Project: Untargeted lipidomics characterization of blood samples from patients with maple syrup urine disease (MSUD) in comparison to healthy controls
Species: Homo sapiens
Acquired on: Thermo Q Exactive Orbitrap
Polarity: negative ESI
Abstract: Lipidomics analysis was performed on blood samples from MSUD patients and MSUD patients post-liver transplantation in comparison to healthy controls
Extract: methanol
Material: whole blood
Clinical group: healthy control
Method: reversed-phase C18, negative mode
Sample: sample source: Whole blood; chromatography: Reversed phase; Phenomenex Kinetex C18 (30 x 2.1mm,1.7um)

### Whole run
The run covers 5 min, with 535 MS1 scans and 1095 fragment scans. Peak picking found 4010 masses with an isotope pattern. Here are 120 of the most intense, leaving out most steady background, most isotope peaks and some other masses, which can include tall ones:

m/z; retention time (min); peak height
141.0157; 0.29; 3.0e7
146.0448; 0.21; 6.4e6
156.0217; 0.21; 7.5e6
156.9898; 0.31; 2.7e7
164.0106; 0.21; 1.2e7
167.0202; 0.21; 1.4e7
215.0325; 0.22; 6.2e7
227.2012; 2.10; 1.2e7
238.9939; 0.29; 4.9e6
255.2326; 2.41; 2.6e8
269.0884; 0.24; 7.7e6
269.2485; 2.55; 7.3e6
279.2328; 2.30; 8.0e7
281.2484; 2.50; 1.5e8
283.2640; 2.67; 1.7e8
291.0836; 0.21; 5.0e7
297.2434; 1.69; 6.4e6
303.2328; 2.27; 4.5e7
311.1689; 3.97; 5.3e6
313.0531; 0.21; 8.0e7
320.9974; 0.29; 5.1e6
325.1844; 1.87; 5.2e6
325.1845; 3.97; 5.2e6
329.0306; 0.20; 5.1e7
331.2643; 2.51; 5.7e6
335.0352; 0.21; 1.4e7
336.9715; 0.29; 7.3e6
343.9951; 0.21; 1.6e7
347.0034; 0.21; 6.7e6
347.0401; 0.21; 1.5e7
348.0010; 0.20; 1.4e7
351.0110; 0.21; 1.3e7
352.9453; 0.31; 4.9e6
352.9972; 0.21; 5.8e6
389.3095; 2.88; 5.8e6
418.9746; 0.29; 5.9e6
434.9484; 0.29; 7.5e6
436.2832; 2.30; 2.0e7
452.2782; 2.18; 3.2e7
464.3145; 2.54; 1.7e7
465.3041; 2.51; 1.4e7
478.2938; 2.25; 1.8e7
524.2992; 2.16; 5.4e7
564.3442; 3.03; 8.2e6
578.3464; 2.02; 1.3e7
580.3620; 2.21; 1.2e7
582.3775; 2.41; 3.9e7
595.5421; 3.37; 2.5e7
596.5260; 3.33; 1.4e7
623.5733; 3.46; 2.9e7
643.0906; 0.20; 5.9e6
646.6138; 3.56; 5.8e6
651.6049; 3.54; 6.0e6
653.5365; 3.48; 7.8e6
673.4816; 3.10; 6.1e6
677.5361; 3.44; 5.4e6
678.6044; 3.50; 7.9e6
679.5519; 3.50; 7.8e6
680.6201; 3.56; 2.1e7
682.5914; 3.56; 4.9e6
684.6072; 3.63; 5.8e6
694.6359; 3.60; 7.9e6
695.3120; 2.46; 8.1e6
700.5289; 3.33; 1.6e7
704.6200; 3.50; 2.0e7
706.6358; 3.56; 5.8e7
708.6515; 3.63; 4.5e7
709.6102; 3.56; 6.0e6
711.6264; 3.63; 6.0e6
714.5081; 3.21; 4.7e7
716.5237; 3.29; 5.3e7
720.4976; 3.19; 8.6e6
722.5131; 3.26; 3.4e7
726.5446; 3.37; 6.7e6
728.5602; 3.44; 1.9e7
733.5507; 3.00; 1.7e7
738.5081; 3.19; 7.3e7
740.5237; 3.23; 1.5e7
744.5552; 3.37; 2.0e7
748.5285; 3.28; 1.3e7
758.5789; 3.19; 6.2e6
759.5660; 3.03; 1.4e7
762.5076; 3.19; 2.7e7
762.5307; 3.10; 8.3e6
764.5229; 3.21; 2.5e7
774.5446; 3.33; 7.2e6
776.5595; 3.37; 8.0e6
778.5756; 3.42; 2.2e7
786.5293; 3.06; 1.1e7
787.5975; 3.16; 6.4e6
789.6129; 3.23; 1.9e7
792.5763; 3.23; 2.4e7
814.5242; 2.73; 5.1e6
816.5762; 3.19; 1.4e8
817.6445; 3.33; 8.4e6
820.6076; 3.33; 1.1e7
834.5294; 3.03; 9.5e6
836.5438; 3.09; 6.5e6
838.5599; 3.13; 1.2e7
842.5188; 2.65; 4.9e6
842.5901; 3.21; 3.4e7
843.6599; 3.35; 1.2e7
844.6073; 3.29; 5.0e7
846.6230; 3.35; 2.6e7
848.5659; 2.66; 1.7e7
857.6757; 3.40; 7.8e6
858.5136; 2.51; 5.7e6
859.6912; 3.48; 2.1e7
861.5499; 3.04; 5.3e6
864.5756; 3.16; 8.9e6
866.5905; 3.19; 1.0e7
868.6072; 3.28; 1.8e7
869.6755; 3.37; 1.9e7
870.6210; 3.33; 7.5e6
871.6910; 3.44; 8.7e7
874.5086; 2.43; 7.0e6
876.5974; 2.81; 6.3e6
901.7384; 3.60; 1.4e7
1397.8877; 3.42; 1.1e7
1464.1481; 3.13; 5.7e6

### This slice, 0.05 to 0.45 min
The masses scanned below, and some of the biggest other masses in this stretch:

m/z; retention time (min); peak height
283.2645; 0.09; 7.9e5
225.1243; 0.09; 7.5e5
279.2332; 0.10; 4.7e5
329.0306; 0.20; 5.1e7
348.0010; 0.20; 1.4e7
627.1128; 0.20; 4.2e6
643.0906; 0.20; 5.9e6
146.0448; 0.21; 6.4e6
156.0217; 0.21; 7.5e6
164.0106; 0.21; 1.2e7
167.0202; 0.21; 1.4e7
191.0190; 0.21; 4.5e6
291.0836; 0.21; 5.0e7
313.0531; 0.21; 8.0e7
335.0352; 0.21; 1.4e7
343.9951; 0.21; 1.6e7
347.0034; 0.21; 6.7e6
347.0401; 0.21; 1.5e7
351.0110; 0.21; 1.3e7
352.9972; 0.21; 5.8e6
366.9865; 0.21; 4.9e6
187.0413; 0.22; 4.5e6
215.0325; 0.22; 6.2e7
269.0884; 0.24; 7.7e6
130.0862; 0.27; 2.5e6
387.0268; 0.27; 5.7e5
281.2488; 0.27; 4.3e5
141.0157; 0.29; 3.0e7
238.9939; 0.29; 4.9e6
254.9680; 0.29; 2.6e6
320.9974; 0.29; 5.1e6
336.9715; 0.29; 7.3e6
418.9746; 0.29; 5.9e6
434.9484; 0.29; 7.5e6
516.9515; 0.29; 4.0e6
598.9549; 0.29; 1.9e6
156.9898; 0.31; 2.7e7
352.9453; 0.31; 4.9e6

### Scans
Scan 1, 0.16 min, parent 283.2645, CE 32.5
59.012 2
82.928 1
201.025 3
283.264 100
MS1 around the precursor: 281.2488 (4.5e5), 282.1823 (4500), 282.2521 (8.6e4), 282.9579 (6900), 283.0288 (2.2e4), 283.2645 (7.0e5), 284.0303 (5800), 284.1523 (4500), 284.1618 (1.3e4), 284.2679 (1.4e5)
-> C18H35O2-; most likely C18H36O2 as [M-H]-. No structure assigned.

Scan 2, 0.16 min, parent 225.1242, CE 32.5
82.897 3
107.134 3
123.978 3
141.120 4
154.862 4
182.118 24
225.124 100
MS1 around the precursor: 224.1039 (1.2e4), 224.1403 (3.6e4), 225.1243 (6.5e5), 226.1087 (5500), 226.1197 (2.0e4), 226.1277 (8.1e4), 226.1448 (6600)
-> C11H17N2O3-; most likely C11H18N2O3 as [M-H]-. No structure assigned.
Chance of each structure for C11H18N2O3 [M-H]-: pentobarbital, CCCC(C)C1(CC)C(=O)NC(=O)NC1=O (0.18) | something else (0.82)
Peak assignments: 225.124 C11H17N2O3- (precursor) | 182.118 C10H16NO2- (loss of HNCO)

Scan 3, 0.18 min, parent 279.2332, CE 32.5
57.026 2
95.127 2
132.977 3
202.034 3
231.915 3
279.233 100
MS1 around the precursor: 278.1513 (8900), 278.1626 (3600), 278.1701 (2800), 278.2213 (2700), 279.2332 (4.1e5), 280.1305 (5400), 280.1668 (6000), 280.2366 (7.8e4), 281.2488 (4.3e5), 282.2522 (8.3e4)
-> Tentative composition C18H31O2-.

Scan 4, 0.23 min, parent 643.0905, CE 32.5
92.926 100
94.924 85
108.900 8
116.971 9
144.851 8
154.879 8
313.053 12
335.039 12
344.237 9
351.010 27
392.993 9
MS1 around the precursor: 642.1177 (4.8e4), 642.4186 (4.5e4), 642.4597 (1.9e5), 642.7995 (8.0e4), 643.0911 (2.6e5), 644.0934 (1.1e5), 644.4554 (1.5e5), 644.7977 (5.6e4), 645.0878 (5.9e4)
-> Reads as inorganic or metal-containing ion.

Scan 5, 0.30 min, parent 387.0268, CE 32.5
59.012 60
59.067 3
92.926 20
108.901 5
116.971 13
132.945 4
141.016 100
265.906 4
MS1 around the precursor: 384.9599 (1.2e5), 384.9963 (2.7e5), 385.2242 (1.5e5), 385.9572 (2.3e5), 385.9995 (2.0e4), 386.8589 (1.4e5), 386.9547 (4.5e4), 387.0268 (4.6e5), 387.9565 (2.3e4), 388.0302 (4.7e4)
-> Likely salt cluster ion: C10H15O10Na4-.

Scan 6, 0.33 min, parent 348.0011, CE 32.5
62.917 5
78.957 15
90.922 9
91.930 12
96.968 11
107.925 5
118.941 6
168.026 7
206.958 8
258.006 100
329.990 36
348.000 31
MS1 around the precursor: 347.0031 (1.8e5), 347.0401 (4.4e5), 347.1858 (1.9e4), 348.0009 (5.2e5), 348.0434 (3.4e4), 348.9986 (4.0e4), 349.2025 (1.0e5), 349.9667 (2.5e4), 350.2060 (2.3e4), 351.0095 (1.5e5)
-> Reads as inorganic or metal-containing ion. A better scan would help confirm this.

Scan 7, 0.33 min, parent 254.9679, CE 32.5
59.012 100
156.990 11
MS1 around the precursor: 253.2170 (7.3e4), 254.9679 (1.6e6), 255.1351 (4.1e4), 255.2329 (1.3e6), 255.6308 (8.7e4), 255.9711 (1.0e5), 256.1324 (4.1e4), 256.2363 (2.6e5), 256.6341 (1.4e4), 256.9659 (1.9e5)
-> Likely salt cluster ion: C6H9O6K2-.

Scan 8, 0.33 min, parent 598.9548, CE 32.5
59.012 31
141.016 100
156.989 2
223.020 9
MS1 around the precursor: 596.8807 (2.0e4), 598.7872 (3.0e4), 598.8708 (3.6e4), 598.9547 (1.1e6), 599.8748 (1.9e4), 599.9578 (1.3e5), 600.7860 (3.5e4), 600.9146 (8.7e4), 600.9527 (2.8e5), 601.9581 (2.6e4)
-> Likely salt cluster ion: C12H21O16PNa3K2-.

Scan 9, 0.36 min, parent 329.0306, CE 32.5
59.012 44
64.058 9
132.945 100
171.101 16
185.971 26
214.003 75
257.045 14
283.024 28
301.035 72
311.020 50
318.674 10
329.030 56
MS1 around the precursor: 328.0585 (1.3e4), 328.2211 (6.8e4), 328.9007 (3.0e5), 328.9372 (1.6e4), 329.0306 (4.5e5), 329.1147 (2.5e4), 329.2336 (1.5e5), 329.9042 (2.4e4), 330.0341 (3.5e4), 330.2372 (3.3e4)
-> Tentative composition C16H9O8-. The call may need more than this one scan. Much of the strong signal is not assigned to this ion. The spectrum may be mixed.

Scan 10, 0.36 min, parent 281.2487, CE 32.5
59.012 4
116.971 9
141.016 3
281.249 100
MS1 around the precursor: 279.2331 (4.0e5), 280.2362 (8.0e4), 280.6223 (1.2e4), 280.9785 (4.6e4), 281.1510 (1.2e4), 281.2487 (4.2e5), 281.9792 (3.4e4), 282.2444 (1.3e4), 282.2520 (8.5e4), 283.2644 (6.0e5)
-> Tentative composition C18H33O2-.

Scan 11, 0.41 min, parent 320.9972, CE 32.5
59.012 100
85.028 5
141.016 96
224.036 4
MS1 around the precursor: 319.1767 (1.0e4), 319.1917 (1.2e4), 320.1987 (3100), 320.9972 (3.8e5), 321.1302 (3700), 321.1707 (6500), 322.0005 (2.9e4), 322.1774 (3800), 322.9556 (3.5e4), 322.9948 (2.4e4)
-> Likely salt cluster ion: C8H12O8Na2K-. A better scan would help confirm this.

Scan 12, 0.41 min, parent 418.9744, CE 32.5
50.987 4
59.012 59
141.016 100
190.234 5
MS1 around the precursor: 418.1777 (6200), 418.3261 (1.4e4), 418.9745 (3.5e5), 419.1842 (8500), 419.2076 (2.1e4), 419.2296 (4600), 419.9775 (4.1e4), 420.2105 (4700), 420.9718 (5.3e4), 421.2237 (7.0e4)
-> Likely salt cluster ion: C10H15O10Na2K2-. A better scan would help confirm this.

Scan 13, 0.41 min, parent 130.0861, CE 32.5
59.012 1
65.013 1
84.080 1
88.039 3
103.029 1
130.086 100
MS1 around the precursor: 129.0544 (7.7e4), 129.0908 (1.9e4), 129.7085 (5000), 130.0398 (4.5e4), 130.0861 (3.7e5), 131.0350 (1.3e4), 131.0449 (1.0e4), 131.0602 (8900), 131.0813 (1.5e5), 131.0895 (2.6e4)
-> Losses from the precursor: C3H6 to 88.039, CH2O2 to 84.080.

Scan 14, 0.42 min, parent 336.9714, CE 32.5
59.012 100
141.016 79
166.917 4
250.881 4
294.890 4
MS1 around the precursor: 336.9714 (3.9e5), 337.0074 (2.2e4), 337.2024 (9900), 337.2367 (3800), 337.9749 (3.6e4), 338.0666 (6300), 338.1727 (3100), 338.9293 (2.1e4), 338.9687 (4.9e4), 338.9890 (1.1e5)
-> Likely salt cluster ion: C8H12O8NaK2-. A better scan would help confirm this.

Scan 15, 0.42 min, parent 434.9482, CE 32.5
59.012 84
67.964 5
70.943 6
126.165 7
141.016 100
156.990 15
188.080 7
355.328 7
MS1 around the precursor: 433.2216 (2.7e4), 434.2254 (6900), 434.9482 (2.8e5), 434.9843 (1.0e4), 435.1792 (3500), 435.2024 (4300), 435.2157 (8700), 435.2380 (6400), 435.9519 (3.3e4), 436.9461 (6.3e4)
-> Likely salt cluster ion: C8H15O12PNaK2-.

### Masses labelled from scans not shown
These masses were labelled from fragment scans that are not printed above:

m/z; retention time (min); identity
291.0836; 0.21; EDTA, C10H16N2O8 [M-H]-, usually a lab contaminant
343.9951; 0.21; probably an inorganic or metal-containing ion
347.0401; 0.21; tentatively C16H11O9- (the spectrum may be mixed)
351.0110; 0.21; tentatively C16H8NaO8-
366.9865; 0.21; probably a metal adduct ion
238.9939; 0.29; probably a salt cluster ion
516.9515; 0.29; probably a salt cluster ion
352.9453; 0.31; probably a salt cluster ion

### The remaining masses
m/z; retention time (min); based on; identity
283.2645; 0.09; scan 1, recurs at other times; probably C18H36O2 [M-H]- (perhaps background, or a peak's tail)
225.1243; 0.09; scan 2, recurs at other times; probably C11H18N2O3 [M-H]- (perhaps background, or a peak's tail)
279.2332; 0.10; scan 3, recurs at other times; tentatively C18H31O2- (perhaps background, or a peak's tail)
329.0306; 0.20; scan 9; tentatively C16H9O8- (the spectrum may be mixed)
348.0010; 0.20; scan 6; probably an inorganic or metal-containing ion
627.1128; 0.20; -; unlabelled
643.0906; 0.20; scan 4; probably an inorganic or metal-containing ion
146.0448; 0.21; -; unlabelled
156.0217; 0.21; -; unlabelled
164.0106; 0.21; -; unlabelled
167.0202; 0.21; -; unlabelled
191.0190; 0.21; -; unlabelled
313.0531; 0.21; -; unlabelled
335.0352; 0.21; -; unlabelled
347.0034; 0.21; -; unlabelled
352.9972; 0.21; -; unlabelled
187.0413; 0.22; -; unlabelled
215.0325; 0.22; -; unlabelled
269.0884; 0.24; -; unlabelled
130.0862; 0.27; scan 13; unlabelled
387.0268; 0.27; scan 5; probably a salt cluster ion
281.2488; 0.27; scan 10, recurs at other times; tentatively C18H33O2- (perhaps background, or a peak's tail)
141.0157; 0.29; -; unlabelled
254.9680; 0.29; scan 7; probably a salt cluster ion
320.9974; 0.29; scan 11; probably a salt cluster ion
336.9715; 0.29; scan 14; probably a salt cluster ion
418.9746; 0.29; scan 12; probably a salt cluster ion
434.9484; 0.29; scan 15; probably a salt cluster ion
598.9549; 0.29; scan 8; probably a salt cluster ion
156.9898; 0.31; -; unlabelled